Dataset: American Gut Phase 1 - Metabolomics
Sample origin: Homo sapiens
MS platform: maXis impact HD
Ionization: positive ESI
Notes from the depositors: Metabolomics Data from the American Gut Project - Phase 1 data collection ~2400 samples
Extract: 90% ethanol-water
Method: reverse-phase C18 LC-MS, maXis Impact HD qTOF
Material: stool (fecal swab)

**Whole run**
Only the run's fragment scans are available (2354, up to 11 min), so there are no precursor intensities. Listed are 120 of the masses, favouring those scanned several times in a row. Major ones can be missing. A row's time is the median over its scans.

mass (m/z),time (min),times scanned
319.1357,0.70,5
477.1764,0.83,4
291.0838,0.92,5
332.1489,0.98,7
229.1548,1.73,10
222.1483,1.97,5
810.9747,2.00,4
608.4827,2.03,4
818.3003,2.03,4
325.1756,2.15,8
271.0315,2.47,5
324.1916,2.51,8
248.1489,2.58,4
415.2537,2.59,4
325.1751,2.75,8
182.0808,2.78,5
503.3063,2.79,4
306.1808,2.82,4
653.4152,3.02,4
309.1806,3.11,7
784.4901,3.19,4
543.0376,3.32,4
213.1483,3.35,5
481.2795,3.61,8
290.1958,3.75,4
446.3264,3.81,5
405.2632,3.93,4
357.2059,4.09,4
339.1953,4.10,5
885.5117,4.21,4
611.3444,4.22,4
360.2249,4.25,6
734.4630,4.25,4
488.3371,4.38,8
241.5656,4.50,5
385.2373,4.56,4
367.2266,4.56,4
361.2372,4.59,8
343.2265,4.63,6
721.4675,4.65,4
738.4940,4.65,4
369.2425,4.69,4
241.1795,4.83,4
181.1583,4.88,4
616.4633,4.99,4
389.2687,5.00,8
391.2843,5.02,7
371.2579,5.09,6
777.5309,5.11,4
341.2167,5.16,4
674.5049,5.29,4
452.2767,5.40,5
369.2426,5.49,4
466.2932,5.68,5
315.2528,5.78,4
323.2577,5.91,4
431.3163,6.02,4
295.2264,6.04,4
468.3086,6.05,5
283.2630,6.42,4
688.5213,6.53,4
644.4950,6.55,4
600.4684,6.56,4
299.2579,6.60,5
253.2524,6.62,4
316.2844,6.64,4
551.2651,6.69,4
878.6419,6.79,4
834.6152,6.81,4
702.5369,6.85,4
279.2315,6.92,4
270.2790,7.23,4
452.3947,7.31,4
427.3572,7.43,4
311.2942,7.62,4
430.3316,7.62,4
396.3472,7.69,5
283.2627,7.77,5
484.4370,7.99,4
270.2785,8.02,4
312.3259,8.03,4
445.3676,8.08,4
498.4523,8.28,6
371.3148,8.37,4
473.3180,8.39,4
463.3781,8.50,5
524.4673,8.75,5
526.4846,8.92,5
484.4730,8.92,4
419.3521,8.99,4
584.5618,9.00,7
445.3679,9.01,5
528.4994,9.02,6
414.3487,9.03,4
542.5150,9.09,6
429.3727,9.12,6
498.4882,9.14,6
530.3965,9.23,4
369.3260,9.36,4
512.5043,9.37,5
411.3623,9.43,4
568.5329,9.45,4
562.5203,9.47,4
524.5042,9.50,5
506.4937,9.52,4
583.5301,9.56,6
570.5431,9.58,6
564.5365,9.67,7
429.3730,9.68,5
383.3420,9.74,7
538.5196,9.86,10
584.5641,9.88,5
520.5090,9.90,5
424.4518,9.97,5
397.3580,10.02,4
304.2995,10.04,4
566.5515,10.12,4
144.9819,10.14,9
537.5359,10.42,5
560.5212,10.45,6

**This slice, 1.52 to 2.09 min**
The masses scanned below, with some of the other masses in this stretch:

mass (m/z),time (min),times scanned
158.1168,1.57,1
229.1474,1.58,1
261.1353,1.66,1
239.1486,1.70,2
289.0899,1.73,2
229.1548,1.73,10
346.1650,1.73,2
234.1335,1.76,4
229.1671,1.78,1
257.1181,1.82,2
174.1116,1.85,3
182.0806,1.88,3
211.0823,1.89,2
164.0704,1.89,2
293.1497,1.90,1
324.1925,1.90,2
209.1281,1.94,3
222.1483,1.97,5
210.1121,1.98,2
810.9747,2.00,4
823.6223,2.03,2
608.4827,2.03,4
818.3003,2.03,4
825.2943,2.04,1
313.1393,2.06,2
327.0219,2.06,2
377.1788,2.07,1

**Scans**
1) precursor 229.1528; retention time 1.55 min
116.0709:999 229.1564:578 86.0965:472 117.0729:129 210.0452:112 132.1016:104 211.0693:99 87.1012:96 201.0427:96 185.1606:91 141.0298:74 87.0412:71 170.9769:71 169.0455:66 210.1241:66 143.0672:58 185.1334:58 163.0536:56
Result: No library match. Formula: undetermined. By mass alone: 132.1016 C6H14NO2+, 86.0965 C5H12N+.

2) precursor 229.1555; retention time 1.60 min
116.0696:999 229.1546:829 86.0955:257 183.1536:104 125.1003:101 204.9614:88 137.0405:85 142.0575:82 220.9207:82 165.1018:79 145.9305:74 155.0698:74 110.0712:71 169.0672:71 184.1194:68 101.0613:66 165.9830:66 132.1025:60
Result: C11H21N2O3+; most likely C11H20N2O3 as [M+H]+. No structure assigned. Confidence 0.92. Class: Carboxylic acids and derivatives. This scan alone may not settle the call.
Ranked candidates for C11H20N2O3 [M+H]+:
- H-Ile-Pro-OH, CCC(C)C(N)C(=O)N1CCCC1C(=O)O (9%)
- Leucylproline, CC(C)CC(N)C(=O)N1CCCC1C(=O)O (7%)
- not listed (84%)
Fragment ions:
- 229.1546: C11H21N2O3+ precursor
- 165.1018: C9H13N2O+
- 155.0698: C8H11O3+
- 132.1025: C6H14NO2+
- 116.0696: C5H10NO2+
- 86.0955: C5H12N+

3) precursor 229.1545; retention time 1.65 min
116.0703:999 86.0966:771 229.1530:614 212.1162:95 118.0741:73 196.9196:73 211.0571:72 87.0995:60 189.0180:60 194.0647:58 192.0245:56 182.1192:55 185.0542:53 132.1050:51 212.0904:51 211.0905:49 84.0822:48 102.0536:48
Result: C11H21N2O3+; most likely C11H20N2O3 as [M+H]+. No structure assigned. This scan alone may not settle the call. Confidence 0.93.
Ranked candidates for C11H20N2O3 [M+H]+:
- H-Ile-Pro-OH, CCC(C)C(N)C(=O)N1CCCC1C(=O)O (17%)
- Leucylproline, CC(C)CC(N)C(=O)N1CCCC1C(=O)O (13%)
- not listed (70%)
Fragment ions:
- 229.1530: C11H21N2O3+ precursor
- 116.0703: C5H10NO2+
- 86.0966: C5H12N+

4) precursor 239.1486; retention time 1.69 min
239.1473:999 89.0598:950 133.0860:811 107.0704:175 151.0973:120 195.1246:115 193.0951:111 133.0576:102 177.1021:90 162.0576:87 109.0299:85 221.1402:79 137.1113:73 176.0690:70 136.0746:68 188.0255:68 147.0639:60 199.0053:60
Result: Likely pentaethylene glycol, OCCOCCOCCOCCOCCO (C10H22O6, [M+H]+). This scan alone may not settle the call. Confidence 0.86.
Ranked candidates for C10H22O6 [M+H]+:
- pentaethylene glycol, OCCOCCOCCOCCOCCO (86%)
- not listed (14%)
Fragment ions:
- 239.1473: C10H23O6+ precursor
- 133.0860: C6H13O3+ from *CCOCCOCCO
- 107.0704: C4H11O3+ from *OCCOCCO
- 89.0598: C4H9O2+ from *CCOCCO

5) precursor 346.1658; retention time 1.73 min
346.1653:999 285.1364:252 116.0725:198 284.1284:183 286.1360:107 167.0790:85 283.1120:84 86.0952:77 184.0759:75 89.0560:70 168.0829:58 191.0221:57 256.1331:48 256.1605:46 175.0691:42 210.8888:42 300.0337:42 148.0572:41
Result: Tentative composition C19H24NO5+. This scan alone may not settle the call.

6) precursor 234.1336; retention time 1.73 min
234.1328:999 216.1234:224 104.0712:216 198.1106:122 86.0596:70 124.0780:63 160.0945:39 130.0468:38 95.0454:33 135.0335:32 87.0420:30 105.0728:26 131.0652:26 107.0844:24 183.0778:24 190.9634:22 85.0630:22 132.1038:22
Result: Tentatively Hopantenic acid, CC(C)(CO)C(O)C(=O)NCCCC(=O)O (C10H19NO5, [M+H]+). This scan alone may not settle the call. Confidence 0.54.
Ranked candidates for C10H19NO5 [M+H]+:
- Hopantenic acid, CC(C)(CO)C(O)C(=O)NCCCC(=O)O (54%)
- not listed (46%)
Fragment ions:
- 234.1328: C10H20NO5+ precursor
- 216.1234: C10H18NO4+
- 104.0712: C4H10NO2+
- 86.0596: C4H8NO+

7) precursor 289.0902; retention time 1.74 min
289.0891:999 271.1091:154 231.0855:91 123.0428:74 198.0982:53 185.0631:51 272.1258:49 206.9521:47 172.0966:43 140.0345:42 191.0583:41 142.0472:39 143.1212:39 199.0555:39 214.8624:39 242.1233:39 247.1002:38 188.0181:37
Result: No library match. Formula: undetermined. By mass alone: 140.0345 C6H6NO3+.

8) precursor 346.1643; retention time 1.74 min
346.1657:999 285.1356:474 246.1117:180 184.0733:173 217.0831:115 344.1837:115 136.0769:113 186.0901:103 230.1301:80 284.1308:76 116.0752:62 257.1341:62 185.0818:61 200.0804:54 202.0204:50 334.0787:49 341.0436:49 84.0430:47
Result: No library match. Formula: undetermined.

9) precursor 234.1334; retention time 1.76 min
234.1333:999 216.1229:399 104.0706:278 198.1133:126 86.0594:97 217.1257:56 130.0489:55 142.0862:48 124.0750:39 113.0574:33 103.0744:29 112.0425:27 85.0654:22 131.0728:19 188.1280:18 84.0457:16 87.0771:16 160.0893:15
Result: Tentatively Hopantenic acid, CC(C)(CO)C(O)C(=O)NCCCC(=O)O or a related isomer (C10H19NO5, [M+H]+). Confidence 0.63.
Ranked candidates for C10H19NO5 [M+H]+:
- Hopantenic acid, CC(C)(CO)C(O)C(=O)NCCCC(=O)O (34%)
- CC(CNC(=O)C(O)C(C)(C)CO)C(=O)O (29%)
- CC(CC(=O)O)NC(=O)C(O)C(C)(C)CO (3%)
- not listed (34%)
Fragment ions:
- 234.1333: C10H20NO5+ precursor
- 216.1229: C10H18NO4+
- 188.1280: C9H18NO3+
- 142.0862: C7H12NO2+
- 130.0489: C5H8NO3+
- 124.0750: C7H10NO+
- 104.0706: C4H10NO2+
- 103.0744: C5H11O2+
- 86.0594: C4H8NO+
- 85.0654: C5H9O+

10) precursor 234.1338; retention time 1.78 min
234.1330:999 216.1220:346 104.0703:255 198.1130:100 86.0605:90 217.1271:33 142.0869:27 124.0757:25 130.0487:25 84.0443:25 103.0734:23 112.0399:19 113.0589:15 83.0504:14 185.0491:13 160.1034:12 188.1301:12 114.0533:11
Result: Tentatively Hopantenic acid, CC(C)(CO)C(O)C(=O)NCCCC(=O)O or a related isomer (C10H19NO5, [M+H]+). Confidence 0.63.
Ranked candidates for C10H19NO5 [M+H]+:
- Hopantenic acid, CC(C)(CO)C(O)C(=O)NCCCC(=O)O (34%)
- CC(CNC(=O)C(O)C(C)(C)CO)C(=O)O (29%)
- CC(CC(=O)O)NC(=O)C(O)C(C)(C)CO (3%)
- not listed (34%)
Fragment ions:
- 234.1330: C10H20NO5+ precursor
- 216.1220: C10H18NO4+
- 198.1130: C10H16NO3+
- 142.0869: C7H12NO2+
- 124.0757: C7H10NO+
- 113.0589: C6H9O2+
- 112.0399: C5H6NO2+
- 104.0703: C4H10NO2+
- 86.0605: C4H8NO+
- 84.0443: C4H6NO+

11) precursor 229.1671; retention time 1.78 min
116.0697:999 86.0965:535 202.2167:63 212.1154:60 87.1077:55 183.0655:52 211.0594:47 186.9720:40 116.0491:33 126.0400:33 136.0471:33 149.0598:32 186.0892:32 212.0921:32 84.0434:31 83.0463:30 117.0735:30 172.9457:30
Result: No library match. Formula: undetermined. By mass alone: 86.0965 C5H12N+.

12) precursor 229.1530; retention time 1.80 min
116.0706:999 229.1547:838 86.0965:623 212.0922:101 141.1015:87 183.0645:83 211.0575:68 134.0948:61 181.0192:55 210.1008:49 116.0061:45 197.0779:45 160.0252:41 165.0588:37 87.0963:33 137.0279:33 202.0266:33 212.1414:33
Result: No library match. Formula: undetermined. By mass alone: 116.0706 C5H10NO2+, 86.0965 C5H12N+.

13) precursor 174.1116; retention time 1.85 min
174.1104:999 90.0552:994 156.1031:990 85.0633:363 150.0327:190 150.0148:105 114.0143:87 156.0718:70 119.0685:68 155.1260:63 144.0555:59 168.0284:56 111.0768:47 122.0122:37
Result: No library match. Formula: undetermined. By mass alone: 90.0552 C3H8NO2+.

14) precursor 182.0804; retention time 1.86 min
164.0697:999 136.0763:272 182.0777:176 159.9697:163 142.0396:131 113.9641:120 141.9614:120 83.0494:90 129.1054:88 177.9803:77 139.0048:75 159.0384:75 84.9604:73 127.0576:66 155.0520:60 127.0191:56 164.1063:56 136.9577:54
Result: C9H12NO3+; most likely C9H11NO3 as [M+H]+. No structure assigned. Confidence 0.80.
Fragment ions:
- 164.0697: C9H10NO2+
- 136.0763: C8H10NO+
- 83.0494: C5H7O+

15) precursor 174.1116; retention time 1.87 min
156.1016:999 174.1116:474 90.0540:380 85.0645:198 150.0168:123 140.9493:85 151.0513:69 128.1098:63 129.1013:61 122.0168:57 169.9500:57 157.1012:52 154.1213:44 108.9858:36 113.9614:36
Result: C8H16NO3+; most likely C8H15NO3 as [M+H]+. No structure assigned. This scan alone may not settle the call. Confidence 0.88.
Fragment ions:
- 174.1116: C8H16NO3+ precursor
- 156.1016: C8H14NO2+
- 90.0540: C3H8NO2+
- 85.0645: C5H9O+

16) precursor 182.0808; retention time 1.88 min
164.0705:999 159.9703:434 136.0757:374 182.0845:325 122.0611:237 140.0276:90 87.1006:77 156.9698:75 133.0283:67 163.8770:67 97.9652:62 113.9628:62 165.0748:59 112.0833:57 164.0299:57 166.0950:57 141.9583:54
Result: C9H12NO3+; most likely C9H11NO3 as [M+H]+. No structure assigned. This scan alone may not settle the call. Confidence 0.84.
Fragment ions:
- 164.0705: C9H10NO2+
- 136.0757: C8H10NO+
- 133.0283: C8H5O2+

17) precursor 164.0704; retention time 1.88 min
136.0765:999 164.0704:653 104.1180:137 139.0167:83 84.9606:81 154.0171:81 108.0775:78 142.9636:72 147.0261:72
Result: Elutes with scan 14, and together they fit one molecule, C9H11NO3, as [M+H]+ there and [M+H-H2O]+ here. The ion is then C9H10NO2+.

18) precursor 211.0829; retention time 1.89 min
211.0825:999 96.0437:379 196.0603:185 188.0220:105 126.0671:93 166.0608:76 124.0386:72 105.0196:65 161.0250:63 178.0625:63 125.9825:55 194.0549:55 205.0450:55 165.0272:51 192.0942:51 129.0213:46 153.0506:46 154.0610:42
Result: Tentatively 1,3,7-trimethyluric acid, Cn1c(=O)c2c(nc(O)n2C)n(C)c1=O or a related isomer (C8H10N4O3, [M+H]+). This scan alone may not settle the call. Confidence 0.59.
Ranked candidates for C8H10N4O3 [M+H]+:
- 1,3,7-trimethyluric acid, Cn1c(=O)c2c(nc(O)n2C)n(C)c1=O (35%)
- 1,7,9-trimethyl-3H-purine-2,6,8-trione, Cn1c(=O)[nH]c2c(c1=O)n(C)c(=O)n2C (15%)
- 1,3,9-trimethyluric acid, Cn1c(=O)c2[nH]c(=O)n(C)c2n(C)c1=O (10%)
- not listed (40%)
Fragment ions:
- 211.0825: C8H11N4O3+ precursor
- 194.0549: C8H8N3O3+
- 166.0608: C7H8N3O2+
- 154.0610: C6H8N3O2+
- 124.0386: C6H6NO2+
- 105.0196: C4HN4+
- 96.0437: C5H6NO+

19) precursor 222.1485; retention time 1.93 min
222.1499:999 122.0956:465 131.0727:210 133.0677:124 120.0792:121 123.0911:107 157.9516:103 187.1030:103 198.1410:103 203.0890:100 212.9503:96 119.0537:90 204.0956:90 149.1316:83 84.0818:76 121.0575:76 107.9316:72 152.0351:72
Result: Tentative composition C13H20NO2+.

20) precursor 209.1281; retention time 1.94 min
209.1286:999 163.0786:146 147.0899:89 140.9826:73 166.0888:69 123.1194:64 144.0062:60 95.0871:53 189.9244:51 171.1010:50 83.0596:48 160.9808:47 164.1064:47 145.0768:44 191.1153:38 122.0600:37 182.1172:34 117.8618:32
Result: Tentative composition C11H17N2O2+. This ion alone may not settle the call.

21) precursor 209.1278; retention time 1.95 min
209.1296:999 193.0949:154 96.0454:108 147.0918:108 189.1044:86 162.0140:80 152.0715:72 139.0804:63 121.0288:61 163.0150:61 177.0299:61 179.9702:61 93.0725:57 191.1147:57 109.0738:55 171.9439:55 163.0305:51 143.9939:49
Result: Tentative composition C11H17N2O2+.

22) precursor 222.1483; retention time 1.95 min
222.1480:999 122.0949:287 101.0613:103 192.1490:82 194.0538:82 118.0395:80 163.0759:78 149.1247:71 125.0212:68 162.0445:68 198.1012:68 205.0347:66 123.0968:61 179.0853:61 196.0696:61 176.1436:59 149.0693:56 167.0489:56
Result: Tentative composition C13H20NO2+.

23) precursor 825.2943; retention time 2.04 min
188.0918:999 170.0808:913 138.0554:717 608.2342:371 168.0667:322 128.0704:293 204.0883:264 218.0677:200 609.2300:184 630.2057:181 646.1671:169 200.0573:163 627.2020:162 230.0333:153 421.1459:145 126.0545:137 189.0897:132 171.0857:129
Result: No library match. Formula: undetermined. By mass alone: 138.0554 C7H8NO2+, 128.0704 C6H10NO2+.

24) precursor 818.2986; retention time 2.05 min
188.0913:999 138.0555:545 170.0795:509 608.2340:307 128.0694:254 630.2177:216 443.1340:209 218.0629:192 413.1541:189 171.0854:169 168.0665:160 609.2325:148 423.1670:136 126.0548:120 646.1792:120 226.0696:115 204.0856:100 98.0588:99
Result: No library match. Formula: undetermined. By mass alone: 138.0555 C7H8NO2+, 126.0548 C6H8NO2+.

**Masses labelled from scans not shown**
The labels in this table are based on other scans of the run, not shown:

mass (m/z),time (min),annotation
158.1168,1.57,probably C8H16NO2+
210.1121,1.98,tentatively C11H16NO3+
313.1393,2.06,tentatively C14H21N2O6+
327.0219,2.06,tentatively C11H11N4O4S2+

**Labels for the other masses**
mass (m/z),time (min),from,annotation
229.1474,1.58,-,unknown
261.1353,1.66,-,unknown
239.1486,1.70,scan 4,"likely pentaethylene glycol, C10H22O6 [M+H]+, usually a lab contaminant"
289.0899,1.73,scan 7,unknown
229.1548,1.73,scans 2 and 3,probably C11H20N2O3 [M+H]+
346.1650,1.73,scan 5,tentatively C19H24NO5+
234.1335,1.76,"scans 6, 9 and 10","tentatively Hopantenic acid, C10H19NO5 [M+H]+"
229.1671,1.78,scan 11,unknown
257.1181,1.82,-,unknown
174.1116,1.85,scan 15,probably C8H15NO3 [M+H]+
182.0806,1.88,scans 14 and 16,probably C9H11NO3 [M+H]+
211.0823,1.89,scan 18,"tentatively 1,3,7-trimethyluric acid or an isomer, C8H10N4O3 [M+H]+"
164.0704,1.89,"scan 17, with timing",probably [M+H-H2O]+ of the molecule that gives 182.0806 (C9H11NO3)
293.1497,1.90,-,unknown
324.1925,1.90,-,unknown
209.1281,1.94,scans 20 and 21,tentatively C11H17N2O2+
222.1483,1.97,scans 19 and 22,tentatively C13H20NO2+
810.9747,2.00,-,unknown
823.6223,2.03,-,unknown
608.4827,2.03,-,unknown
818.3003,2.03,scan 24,unknown
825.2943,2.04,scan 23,unknown
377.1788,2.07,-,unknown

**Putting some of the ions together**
- At 1.88 min, 2 masses probably come from one molecule, C9H11NO3: 182.0806 [M+H]+ and 164.0704 [M+H-H2O]+.